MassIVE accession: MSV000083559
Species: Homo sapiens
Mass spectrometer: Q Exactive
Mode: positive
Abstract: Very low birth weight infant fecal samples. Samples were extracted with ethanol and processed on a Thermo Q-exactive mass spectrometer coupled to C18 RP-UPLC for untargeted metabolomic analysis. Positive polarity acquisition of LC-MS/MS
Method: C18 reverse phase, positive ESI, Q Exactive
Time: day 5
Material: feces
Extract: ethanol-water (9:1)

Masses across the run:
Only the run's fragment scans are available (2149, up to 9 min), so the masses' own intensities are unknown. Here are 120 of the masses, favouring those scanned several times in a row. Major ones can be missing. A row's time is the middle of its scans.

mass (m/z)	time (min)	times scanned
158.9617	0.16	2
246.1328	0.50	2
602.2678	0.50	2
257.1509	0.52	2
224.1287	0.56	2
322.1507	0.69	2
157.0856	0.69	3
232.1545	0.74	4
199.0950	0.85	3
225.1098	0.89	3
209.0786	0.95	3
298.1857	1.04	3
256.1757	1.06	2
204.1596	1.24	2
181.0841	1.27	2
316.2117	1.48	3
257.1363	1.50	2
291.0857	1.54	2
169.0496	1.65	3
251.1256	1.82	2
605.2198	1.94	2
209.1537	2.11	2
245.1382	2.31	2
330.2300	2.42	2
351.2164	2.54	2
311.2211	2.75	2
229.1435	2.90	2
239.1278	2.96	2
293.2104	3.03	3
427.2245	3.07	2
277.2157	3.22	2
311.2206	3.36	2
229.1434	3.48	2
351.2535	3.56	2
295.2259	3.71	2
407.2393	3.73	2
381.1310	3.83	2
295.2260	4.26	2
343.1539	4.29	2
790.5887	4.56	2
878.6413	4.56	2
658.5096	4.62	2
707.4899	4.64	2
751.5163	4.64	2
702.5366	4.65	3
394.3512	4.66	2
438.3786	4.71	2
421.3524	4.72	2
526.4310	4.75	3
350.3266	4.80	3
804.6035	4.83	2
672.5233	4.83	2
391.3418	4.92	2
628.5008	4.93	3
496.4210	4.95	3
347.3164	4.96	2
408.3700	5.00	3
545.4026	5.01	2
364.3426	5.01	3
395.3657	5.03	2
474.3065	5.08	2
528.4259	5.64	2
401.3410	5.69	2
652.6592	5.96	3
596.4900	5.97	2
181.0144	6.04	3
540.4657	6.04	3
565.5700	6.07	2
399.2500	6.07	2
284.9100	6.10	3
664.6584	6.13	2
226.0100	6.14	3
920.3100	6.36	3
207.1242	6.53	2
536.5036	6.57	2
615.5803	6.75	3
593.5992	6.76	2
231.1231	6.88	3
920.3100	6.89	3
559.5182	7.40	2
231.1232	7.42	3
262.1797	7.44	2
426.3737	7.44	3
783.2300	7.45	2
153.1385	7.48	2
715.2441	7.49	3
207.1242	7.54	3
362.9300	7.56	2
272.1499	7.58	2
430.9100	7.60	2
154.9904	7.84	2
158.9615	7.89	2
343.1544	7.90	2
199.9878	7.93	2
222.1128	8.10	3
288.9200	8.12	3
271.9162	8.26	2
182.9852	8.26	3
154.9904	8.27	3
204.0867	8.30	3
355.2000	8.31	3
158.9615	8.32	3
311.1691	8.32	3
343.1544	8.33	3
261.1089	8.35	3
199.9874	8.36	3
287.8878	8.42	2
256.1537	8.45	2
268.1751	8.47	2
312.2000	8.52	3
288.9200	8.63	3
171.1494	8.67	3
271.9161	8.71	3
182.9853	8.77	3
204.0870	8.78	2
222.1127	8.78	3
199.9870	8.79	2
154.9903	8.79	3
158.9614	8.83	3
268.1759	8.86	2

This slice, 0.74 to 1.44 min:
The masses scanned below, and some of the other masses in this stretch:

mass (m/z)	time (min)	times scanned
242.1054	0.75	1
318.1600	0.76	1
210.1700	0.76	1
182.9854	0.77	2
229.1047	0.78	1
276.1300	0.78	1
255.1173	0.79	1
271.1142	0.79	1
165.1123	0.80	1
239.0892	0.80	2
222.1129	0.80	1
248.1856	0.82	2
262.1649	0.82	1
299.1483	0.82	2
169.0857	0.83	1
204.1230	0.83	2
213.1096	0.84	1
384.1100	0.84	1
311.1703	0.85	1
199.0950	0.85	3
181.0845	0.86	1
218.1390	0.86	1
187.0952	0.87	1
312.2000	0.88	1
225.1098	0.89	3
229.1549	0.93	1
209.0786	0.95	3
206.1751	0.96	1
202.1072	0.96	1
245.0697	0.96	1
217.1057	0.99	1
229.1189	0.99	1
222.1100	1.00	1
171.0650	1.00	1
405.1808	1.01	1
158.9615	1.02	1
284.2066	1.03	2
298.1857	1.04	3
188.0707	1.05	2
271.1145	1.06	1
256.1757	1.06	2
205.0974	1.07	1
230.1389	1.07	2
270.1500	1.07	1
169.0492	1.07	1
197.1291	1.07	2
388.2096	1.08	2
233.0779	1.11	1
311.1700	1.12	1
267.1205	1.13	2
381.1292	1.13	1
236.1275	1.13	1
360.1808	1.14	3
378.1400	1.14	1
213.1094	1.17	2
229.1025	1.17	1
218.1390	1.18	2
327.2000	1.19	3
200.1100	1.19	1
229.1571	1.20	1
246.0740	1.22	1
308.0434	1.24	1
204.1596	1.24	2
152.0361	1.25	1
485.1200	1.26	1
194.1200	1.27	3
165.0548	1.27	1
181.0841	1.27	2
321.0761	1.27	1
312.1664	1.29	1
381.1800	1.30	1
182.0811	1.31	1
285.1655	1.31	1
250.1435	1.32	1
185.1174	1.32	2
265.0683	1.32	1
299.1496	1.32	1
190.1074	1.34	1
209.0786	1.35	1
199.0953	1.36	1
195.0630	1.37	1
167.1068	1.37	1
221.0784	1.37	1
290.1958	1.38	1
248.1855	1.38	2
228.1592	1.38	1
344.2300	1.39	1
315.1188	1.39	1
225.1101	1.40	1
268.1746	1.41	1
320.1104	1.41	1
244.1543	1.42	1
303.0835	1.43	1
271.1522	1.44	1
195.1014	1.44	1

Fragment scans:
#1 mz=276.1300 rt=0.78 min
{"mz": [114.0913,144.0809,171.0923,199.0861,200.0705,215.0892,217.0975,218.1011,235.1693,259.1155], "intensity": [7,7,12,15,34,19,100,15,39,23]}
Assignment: Unassigned.

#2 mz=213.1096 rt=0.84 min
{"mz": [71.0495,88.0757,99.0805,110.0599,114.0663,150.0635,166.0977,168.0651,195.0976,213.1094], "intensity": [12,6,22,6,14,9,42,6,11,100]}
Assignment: Best ion formula, uncertain: C9H18NaO4+. The call may need more than this one scan. (p = 0.62).
Peak formulas, by exact mass:
  m/z 71.0495 C4H7O+
  m/z 99.0805 C6H11O+
  m/z 213.1094 precursor

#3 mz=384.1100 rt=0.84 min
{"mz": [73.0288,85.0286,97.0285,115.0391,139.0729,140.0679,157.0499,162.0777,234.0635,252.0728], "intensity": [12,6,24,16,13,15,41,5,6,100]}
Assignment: Low-mass fragments fit 115.0391 C5H7O3+, 85.0286 C4H5O2+, 73.0288 C3H5O2+.

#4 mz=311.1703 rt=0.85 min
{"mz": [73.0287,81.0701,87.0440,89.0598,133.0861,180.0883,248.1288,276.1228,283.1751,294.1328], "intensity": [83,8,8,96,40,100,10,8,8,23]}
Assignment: Best ion formula, uncertain: C13H27O8+. (p = 0.83).
Peak formulas, by exact mass:
  m/z 73.0287 C3H5O2+
  m/z 81.0701 C6H9+
  m/z 87.0440 C4H7O2+
  m/z 89.0598 C4H9O2+
  m/z 133.0861 C6H13O3+
  m/z 283.1751 C12H27O7+

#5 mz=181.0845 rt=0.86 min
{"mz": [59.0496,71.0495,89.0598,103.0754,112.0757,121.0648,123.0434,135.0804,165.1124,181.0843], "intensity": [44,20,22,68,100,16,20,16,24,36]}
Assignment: Best ion formula, uncertain: C10H13O3+. This scan alone may not settle the call.

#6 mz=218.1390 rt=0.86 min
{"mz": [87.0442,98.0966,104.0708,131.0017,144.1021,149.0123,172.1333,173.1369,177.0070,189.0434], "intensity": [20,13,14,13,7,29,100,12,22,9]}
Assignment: Composition C10H20NO4+; not identified further. (p = 1.00). Likely class: Carboxylic acids and derivatives.
Peak formulas, by exact mass:
  m/z 87.0442 C4H7O2+
  m/z 98.0966 C6H12N+
  m/z 104.0708 C4H10NO2+
  m/z 144.1021 C7H14NO2+
  m/z 172.1333 C9H18NO2+

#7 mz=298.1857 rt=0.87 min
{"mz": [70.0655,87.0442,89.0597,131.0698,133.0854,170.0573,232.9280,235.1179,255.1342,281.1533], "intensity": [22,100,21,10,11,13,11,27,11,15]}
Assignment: Composition C12H28NO7+; not identified further. This scan alone may not settle the call. (p = 0.95).
Peak formulas, by exact mass:
  m/z 87.0442 C4H7O2+
  m/z 89.0597 C4H9O2+
  m/z 131.0698 C6H11O3+
  m/z 133.0854 C6H13O3+
  m/z 235.1179 C10H19O6+

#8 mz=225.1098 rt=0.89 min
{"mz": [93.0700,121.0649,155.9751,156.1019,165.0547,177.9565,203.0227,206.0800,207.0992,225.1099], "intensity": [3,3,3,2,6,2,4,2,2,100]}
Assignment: Losses from the precursor: H2O to 207.0992.

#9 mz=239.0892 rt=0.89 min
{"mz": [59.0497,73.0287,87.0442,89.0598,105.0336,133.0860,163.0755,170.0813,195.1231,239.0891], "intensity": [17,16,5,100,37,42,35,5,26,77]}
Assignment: Low-mass fragments fit 89.0598 C4H9O2+, 87.0442 C4H7O2+, 73.0287 C3H5O2+, 59.0497 C3H7O+. Often a marker: 89.0598 (polyethylene glycol unit); isomers are possible.

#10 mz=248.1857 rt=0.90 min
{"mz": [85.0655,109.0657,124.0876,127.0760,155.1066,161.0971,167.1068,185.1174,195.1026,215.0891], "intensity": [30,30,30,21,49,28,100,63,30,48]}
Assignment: Ion C12H26NO4+, likely [M+NH4]+ of C12H22O4; structure open. (p = 0.74).
Peak formulas, by exact mass:
  m/z 85.0655 C5H9O+
  m/z 109.0657 C7H9O+
  m/z 127.0760 C7H11O2+
  m/z 155.1066 C9H15O2+
  m/z 167.1068 C10H15O2+
  m/z 185.1174 C10H17O3+

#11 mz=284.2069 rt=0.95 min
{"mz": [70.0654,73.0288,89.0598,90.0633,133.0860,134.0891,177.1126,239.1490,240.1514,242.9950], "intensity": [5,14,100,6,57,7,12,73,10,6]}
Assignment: Tentatively 3,6,9,12,15-Pentaoxaheptadecan-1-ol, CCOCCOCCOCCOCCOCCO (C12H26O6, [M+NH4]+). (p = 0.54). Likely class: Organooxygen compounds.
Candidates for C12H26O6 [M+NH4]+, with the chance of each:
  54% 3,6,9,12,15-Pentaoxaheptadecan-1-ol, CCOCCOCCOCCOCCOCCO
  46% not listed
Peak formulas, by exact mass:
  m/z 73.0288 C3H5O2+
  m/z 89.0598 C4H9O2+
  m/z 133.0860 C6H13O3+
  m/z 239.1490 C10H23O6+

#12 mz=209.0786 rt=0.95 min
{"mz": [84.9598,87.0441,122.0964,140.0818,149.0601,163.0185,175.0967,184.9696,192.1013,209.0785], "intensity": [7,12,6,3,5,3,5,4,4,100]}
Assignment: Best ion formula, uncertain: C9H14NaO4+.

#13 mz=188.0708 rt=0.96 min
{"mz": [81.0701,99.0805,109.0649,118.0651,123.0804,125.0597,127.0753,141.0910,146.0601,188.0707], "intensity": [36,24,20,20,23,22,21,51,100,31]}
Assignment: Composition C11H10NO2+; not identified further.

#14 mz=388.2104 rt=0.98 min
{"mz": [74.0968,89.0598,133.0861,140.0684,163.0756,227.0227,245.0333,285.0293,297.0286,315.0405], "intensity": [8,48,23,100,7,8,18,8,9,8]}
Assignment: Best ion formula, uncertain: C22H30NO5+. This scan alone may not settle the call. Much of the strong signal is not assigned to this ion.

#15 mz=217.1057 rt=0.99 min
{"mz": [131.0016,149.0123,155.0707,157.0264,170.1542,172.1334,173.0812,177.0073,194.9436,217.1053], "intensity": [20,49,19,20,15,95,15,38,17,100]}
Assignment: Best ion formula, uncertain: C9H14N4NaO+. This scan alone may not settle the call. Much of the strong signal is not assigned to this ion.

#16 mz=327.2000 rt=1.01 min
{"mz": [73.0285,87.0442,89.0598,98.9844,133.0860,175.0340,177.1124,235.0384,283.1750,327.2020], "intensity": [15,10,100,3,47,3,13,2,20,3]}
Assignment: Tentatively heptaethylene glycol, OCCOCCOCCOCCOCCOCCOCCO (C14H30O8, [M+H]+). (p = 0.59). Likely class: Organooxygen compounds.
Candidates for C14H30O8 [M+H]+, with the chance of each:
  59% heptaethylene glycol, OCCOCCOCCOCCOCCOCCOCCO
  41% not listed
Peak formulas, by exact mass:
  m/z 73.0285 C3H5O2+
  m/z 87.0442 C4H7O2+
  m/z 89.0598 C4H9O2+
  m/z 133.0860 C6H13O3+
  m/z 177.1124 C8H17O4+
  m/z 283.1750 C12H27O7+
  m/z 327.2020 precursor

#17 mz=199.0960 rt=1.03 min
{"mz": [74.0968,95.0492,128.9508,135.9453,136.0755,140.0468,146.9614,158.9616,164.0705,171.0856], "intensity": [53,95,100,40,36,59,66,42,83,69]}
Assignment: Ion C10H15O4+, likely [M+H]+ of C10H14O4; structure open. Much of the strong signal is not assigned to this ion.

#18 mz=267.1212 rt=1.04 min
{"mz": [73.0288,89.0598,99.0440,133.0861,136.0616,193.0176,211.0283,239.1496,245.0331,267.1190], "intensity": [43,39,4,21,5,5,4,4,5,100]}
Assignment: Ion C12H20NaO5+, likely [M+Na]+ of C12H20O5; structure open. (p = 0.79).
Peak formulas, by exact mass:
  m/z 73.0288 C3H5O2+
  m/z 89.0598 C4H9O2+
  m/z 99.0440 C5H7O2+
  m/z 133.0861 C6H13O3+
  m/z 267.1190 precursor

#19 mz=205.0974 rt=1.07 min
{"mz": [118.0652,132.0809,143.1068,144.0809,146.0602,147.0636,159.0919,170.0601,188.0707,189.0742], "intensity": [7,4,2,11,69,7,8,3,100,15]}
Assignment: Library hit: Tryptophan; C11H12N2O2; [M+H]+; NC(Cc1c[nH]c2ccccc12)C(=O)O. The spectrum does not separate it from O=C(O)CNCc1c[nH]c2ccccc12. Compound class: Organoheterocyclic compounds / Indoles and derivatives.
Peak formulas, by exact mass:
  m/z 118.0652 C8H8N+
  m/z 132.0809 C9H10N+
  m/z 144.0809 C10H10N+
  m/z 146.0602 C9H8NO+
  m/z 159.0919 C10H11N2+
  m/z 170.0601 C11H8NO+
  m/z 188.0707 C11H10NO2+

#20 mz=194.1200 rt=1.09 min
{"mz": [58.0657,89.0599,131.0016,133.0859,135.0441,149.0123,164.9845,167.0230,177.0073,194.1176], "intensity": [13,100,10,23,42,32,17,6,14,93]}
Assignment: Ion C11H16NO2+, likely [M+H]+ of C11H15NO2; structure open. (p = 0.86).
Peak formulas, by exact mass:
  m/z 58.0657 C3H8N+
  m/z 135.0441 C8H7O2+
  m/z 194.1176 precursor

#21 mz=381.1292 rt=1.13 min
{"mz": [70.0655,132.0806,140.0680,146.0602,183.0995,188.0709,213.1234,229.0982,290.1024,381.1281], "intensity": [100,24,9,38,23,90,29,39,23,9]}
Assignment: Ion C17H21N2O8+, likely [M+H]+ of C17H20N2O8; structure open. This scan alone may not settle the call. (p = 0.93).
Peak formulas, by exact mass:
  m/z 70.0655 C4H8N+
  m/z 132.0806 C9H10N+
  m/z 146.0602 C9H8NO+
  m/z 188.0709 C11H10NO2+
  m/z 213.1234 C10H17N2O3+
  m/z 229.0982 C13H13N2O2+
  m/z 290.1024 C15H16NO5+
  m/z 381.1281 precursor

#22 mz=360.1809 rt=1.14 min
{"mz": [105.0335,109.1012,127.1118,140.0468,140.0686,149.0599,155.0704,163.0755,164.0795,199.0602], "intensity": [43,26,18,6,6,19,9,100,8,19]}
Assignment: Tentatively Di(propylene glycol) dibenzoate, CC(COCC(C)OC(=O)c1ccccc1)OC(=O)c1ccccc1 (C20H22O5, [M+NH4]+). (p = 0.59). Likely class: Benzene and substituted derivatives.
Candidates for C20H22O5 [M+NH4]+, with the chance of each:
  59% Di(propylene glycol) dibenzoate, CC(COCC(C)OC(=O)c1ccccc1)OC(=O)c1ccccc1
  14% 2-(2-benzoyloxypropoxy)propyl benzoate, CC(COC(=O)c1ccccc1)OCC(C)OC(=O)c1ccccc1
  6% 2-(1-benzoyloxypropan-2-yloxy)propyl benzoate, CC(COC(=O)c1ccccc1)OC(C)COC(=O)c1ccccc1
  4% 3-(3-benzoyloxypropoxy)propyl benzoate, O=C(OCCCOCCCOC(=O)c1ccccc1)c1ccccc1
  17% not listed
Peak formulas, by exact mass:
  m/z 105.0335 C7H5O+
  m/z 109.1012 C8H13+
  m/z 127.1118 C8H15O+
  m/z 149.0599 C9H9O2+
  m/z 155.0704 C8H11O3+
  m/z 163.0755 C10H11O2+
  m/z 199.0602 C9H11O5+

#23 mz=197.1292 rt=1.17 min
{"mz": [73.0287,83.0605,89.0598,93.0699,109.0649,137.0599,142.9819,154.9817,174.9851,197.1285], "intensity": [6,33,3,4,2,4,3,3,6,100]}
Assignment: Best ion formula, uncertain: C10H17N2O2+. (p = 0.56).
Peak formulas, by exact mass:
  m/z 73.0287 C3H5O2+
  m/z 83.0605 C4H7N2+
  m/z 93.0699 C7H9+
  m/z 109.0649 C7H9O+
  m/z 137.0599 C8H9O2+
  m/z 197.1285 precursor

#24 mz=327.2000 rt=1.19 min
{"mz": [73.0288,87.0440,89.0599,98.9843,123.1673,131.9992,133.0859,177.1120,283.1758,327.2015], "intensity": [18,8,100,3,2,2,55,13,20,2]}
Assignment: Tentatively heptaethylene glycol, OCCOCCOCCOCCOCCOCCOCCO (C14H30O8, [M+H]+). (p = 0.59). Likely class: Organooxygen compounds.
Candidates for C14H30O8 [M+H]+, with the chance of each:
  59% heptaethylene glycol, OCCOCCOCCOCCOCCOCCOCCO
  41% not listed
Peak formulas, by exact mass:
  m/z 73.0288 C3H5O2+
  m/z 87.0440 C4H7O2+
  m/z 89.0599 C4H9O2+
  m/z 133.0859 C6H13O3+
  m/z 177.1120 C8H17O4+
  m/z 283.1758 C12H27O7+
  m/z 327.2015 precursor

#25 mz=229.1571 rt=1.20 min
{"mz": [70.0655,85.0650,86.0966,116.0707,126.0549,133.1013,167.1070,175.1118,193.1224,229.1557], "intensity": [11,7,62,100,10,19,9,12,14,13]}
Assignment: Ion C11H21N2O3+, likely [M+H]+ of C11H20N2O3; structure open. (p = 0.87). Likely class: Carboxylic acids and derivatives.
Peak formulas, by exact mass:
  m/z 70.0655 C4H8N+
  m/z 85.0650 C5H9O+
  m/z 86.0966 C5H12N+
  m/z 116.0707 C5H10NO2+
  m/z 126.0549 C6H8NO2+
  m/z 133.1013 C10H13+
  m/z 167.1070 C10H15O2+
  m/z 229.1557 precursor

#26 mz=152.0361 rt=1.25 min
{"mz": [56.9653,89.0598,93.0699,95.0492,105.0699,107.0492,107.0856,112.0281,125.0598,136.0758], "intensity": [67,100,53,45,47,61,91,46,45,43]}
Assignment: Low-mass fragments fit 89.0598 C4H9O2+. Often a marker: 89.0598 (polyethylene glycol unit); isomers are possible.

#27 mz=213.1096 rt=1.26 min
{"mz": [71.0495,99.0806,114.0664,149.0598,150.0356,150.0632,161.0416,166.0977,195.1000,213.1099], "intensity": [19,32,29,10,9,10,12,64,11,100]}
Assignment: Losses from the precursor: H2O to 195.1000.

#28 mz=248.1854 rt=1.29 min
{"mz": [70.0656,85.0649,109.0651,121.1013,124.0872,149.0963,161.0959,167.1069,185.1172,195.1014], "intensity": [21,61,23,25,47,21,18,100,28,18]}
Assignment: Best ion formula, uncertain: C12H26NO4+. (p = 0.85).
Peak formulas, by exact mass:
  m/z 85.0649 C5H9O+
  m/z 109.0651 C7H9O+
  m/z 121.1013 C9H13+
  m/z 149.0963 C10H13O+
  m/z 167.1069 C10H15O2+
  m/z 185.1172 C10H17O3+

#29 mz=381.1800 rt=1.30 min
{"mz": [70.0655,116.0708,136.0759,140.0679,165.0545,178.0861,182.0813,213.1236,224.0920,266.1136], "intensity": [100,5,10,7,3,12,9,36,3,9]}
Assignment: Ion C17H25N4O6+, likely [M+H]+ of C17H24N4O6; structure open. (p = 0.95). Likely class: Polypeptides.
Candidates for C17H24N4O6 [M+H]+, with the chance of each:
  20% O=C1CCC(C(=O)NCC(=O)N2CCCC2C(=O)N2CCCC2C(=O)O)N1 (in silico)
  80% not listed
Peak formulas, by exact mass:
  m/z 70.0655 C4H8N+
  m/z 116.0708 C5H10NO2+
  m/z 136.0759 C8H10NO+
  m/z 178.0861 C10H12NO2+
  m/z 182.0813 C9H12NO3+
  m/z 213.1236 C10H17N2O3+
  m/z 266.1136 C12H16N3O4+

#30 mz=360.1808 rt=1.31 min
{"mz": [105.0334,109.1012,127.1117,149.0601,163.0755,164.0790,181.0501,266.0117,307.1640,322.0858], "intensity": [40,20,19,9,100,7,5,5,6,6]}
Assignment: Tentatively Di(propylene glycol) dibenzoate, CC(COCC(C)OC(=O)c1ccccc1)OC(=O)c1ccccc1 (C20H22O5, [M+NH4]+). (p = 0.59). Likely class: Benzene and substituted derivatives.
Candidates for C20H22O5 [M+NH4]+, with the chance of each:
  59% Di(propylene glycol) dibenzoate, CC(COCC(C)OC(=O)c1ccccc1)OC(=O)c1ccccc1
  14% 2-(2-benzoyloxypropoxy)propyl benzoate, CC(COC(=O)c1ccccc1)OCC(C)OC(=O)c1ccccc1
  6% 2-(1-benzoyloxypropan-2-yloxy)propyl benzoate, CC(COC(=O)c1ccccc1)OC(C)COC(=O)c1ccccc1
  4% 3-(3-benzoyloxypropoxy)propyl benzoate, O=C(OCCCOCCCOC(=O)c1ccccc1)c1ccccc1
  17% not listed
Peak formulas, by exact mass:
  m/z 105.0334 C7H5O+
  m/z 109.1012 C8H13+
  m/z 127.1117 C8H15O+
  m/z 149.0601 C9H9O2+
  m/z 163.0755 C10H11O2+
  m/z 181.0501 C9H9O4+

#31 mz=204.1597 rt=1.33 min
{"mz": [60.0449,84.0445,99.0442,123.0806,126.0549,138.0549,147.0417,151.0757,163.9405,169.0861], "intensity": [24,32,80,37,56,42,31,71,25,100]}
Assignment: Composition C10H22NO3+; not identified further. This scan alone may not settle the call. Much of the strong signal is not assigned to this ion.

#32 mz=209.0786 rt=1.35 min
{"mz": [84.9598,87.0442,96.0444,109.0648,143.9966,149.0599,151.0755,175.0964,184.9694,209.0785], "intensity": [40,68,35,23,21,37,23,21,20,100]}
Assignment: Best ion formula, uncertain: C9H14NaO4+. This scan alone may not settle the call. (p = 0.71).
Peak formulas, by exact mass:
  m/z 87.0442 C4H7O2+
  m/z 109.0648 C7H9O+
  m/z 149.0599 C9H9O2+
  m/z 151.0755 C9H11O2+
  m/z 209.0785 precursor

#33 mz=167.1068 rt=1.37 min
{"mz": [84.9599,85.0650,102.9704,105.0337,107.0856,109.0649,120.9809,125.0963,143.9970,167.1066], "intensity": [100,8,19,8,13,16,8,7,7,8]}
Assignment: Ion C10H15O2+, likely [M+H]+ of C10H14O2; structure open. Much of the strong signal is not assigned to this ion.

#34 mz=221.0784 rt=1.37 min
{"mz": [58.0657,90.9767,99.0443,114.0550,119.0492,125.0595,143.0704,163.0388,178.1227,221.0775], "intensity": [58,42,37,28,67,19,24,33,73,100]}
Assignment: Ion C10H14NaO4+, likely [M+Na]+ of C10H14O4; structure open.

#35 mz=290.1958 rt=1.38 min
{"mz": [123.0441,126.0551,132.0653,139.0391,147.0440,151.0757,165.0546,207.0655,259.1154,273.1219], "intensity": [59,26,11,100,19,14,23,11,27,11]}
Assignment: Best ion formula, uncertain: C14H28NO5+. This scan alone may not settle the call. (p = 0.75).
Peak formulas, by exact mass:
  m/z 123.0441 C7H7O2+
  m/z 126.0551 C6H8NO2+
  m/z 132.0653 C5H10NO3+
  m/z 139.0391 C7H7O3+
  m/z 147.0440 C9H7O2+
  m/z 151.0757 C9H11O2+

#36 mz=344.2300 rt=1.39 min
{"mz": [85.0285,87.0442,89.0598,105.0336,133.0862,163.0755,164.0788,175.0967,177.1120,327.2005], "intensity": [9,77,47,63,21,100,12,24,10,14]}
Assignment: Likely heptaethylene glycol, OCCOCCOCCOCCOCCOCCOCCO (C14H30O8, [M+NH4]+). (p = 0.72).
Candidates for C14H30O8 [M+NH4]+, with the chance of each:
  72% heptaethylene glycol, OCCOCCOCCOCCOCCOCCOCCO
  28% not listed
Peak formulas, by exact mass:
  m/z 85.0285 C4H5O2+
  m/z 87.0442 C4H7O2+
  m/z 89.0598 C4H9O2+
  m/z 105.0336 C7H5O+
  m/z 133.0862 C6H13O3+
  m/z 163.0755 C10H11O2+
  m/z 175.0967 C8H15O4+
  m/z 177.1120 C8H17O4+
  m/z 327.2005 C14H31O8+

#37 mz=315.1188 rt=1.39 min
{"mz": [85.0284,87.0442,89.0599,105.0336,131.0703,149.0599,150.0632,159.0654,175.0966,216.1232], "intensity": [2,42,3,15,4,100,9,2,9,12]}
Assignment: Tentative formulas, best first: C13H19N2O7+ 0.57. The first would be C13H18N2O7 as [M+H]+. Assuming C13H19N2O7+: fragment formulas: 216.1232 C10H18NO4+, 175.0966 C8H15O4+, 149.0599 C9H9O2+, 105.0336 C7H5O+, 87.0442 C4H7O2+.

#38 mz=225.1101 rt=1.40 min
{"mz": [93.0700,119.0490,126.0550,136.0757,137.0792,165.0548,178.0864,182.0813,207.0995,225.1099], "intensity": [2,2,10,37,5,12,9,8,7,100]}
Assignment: Best ion formula, uncertain: C10H18NaO4+. This scan alone may not settle the call.

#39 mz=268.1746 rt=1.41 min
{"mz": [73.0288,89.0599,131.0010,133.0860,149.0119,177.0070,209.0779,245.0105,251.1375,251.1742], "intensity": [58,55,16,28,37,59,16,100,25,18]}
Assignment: Composition C11H26NO6+; not identified further. This scan alone may not settle the call.

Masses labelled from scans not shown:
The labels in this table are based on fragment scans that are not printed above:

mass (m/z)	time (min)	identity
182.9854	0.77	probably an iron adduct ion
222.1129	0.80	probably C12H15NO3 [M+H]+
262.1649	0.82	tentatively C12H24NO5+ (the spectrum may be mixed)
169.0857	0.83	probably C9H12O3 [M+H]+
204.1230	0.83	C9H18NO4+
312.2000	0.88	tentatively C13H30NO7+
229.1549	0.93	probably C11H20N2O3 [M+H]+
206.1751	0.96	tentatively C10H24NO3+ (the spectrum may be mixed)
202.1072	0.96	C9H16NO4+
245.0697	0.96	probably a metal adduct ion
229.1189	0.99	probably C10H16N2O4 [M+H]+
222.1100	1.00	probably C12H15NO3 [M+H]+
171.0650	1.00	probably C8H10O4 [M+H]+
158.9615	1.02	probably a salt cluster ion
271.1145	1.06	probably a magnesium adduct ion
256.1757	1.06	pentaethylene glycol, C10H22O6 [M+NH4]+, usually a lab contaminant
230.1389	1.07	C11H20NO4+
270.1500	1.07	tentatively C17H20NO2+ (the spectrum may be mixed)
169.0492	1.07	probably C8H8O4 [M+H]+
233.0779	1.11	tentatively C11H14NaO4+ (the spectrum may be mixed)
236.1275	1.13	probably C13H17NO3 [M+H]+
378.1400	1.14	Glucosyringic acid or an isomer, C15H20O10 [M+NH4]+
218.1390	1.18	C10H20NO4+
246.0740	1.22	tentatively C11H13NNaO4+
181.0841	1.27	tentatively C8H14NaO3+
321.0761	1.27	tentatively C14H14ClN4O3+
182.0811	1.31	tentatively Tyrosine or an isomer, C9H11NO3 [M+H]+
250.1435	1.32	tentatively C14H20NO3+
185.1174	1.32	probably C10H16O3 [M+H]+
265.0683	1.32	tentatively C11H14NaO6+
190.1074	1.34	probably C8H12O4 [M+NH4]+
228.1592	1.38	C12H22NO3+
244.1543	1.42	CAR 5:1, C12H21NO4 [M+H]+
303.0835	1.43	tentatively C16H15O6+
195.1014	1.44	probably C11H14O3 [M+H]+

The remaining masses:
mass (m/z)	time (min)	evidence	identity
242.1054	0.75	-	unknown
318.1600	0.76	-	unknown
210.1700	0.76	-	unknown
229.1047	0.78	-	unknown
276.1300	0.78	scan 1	unknown
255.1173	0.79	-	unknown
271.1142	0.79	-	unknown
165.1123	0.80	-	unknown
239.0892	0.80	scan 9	unknown
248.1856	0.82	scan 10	probably C12H22O4 [M+NH4]+
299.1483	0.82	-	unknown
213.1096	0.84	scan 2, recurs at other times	tentatively C9H18NaO4+ (perhaps background, or a peak's tail)
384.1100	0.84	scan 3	unknown
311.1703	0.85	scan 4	tentatively C13H27O8+
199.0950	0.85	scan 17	probably C10H14O4 [M+H]+ (the spectrum may be mixed)
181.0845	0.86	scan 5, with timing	probably [M+H-H2O]+ of the molecule that gives 199.0950 (C10H14O4)
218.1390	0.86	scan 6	C10H20NO4+
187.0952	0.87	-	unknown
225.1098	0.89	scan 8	unknown
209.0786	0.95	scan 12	tentatively C9H14NaO4+
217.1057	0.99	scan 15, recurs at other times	tentatively C9H14N4NaO+ (the spectrum may be mixed) (perhaps background, or a peak's tail)
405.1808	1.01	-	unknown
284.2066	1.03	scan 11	tentatively 3,6,9,12,15-Pentaoxaheptadecan-1-ol, C12H26O6 [M+NH4]+, usually a lab contaminant
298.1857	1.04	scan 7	probably C12H28NO7+
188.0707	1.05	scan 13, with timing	probably [M+H-NH3]+ of the molecule that gives 205.0974 (putatively Tryptophan or an isomer)
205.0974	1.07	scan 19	putatively Tryptophan or an isomer, C11H12N2O2 [M+H]+
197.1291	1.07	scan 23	tentatively C10H17N2O2+
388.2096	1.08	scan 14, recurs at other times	tentatively C22H30NO5+ (the spectrum may be mixed) (perhaps background, or a peak's tail)
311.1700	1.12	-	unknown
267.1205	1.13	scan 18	probably C12H20O5 [M+Na]+
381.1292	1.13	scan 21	probably C17H20N2O8 [M+H]+
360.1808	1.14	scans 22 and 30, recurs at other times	tentatively Di(propylene glycol) dibenzoate, C20H22O5 [M+NH4]+, usually a lab contaminant (perhaps background, or a peak's tail)
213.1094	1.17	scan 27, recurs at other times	unknown (perhaps background, or a peak's tail)
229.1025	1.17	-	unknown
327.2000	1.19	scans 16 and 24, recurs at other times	tentatively heptaethylene glycol, C14H30O8 [M+H]+, usually a lab contaminant (perhaps background, or a peak's tail)
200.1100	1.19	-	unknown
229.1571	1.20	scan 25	probably C11H20N2O3 [M+H]+
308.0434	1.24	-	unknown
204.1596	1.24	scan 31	probably C10H22NO3+ (the spectrum may be mixed)
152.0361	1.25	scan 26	unknown
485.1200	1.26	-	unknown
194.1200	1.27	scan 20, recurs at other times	probably C11H15NO2 [M+H]+ (perhaps background, or a peak's tail)
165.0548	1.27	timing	probably [M+H-NH3]+ of the molecule that gives 182.0811 (tentatively Tyrosine or an isomer)
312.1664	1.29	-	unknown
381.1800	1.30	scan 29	probably C17H24N4O6 [M+H]+
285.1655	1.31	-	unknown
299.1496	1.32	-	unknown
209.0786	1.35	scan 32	tentatively C9H14NaO4+
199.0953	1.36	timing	probably [M+H]+ of the molecule that gives 221.0784 (C10H14O4)
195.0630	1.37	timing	probably [M+Na]+ of the molecule that gives 190.1074 (C8H12O4)
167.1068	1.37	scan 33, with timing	probably [M+H-H2O]+ of the molecule that gives 185.1174 (C10H16O3)
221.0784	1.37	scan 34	probably C10H14O4 [M+Na]+
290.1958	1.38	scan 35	tentatively C14H28NO5+
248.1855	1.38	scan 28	tentatively C12H26NO4+
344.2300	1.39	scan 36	likely heptaethylene glycol, C14H30O8 [M+NH4]+, usually a lab contaminant
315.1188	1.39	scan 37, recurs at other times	unknown (perhaps background, or a peak's tail)
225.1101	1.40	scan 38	tentatively C10H18NaO4+
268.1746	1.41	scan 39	probably C11H26NO6+
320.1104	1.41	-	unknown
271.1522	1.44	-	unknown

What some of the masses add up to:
- At 0.85 min, 2 masses probably come from one molecule, C10H14O4: 199.0950 [M+H]+ and 181.0845 [M+H-H2O]+.
- At 1.07 min, 2 masses probably come from one molecule, putatively Tryptophan or an isomer (C11H12N2O2): 205.0974 [M+H]+ and 188.0707 [M+H-NH3]+.
- At 1.31 min, 2 masses probably come from one molecule, tentatively Tyrosine or an isomer (C9H11NO3): 182.0811 [M+H]+ and 165.0548 [M+H-NH3]+.
- At 1.32 min, 2 masses probably come from one molecule, C10H16O3: 185.1174 [M+H]+ and 167.1068 [M+H-H2O]+.
- At 1.34 min, 2 masses probably come from one molecule, C8H12O4: 190.1074 [M+NH4]+ and 195.0630 [M+Na]+.
- At 1.37 min, 2 masses probably come from one molecule, C10H14O4: 221.0784 [M+Na]+ and 199.0953 [M+H]+.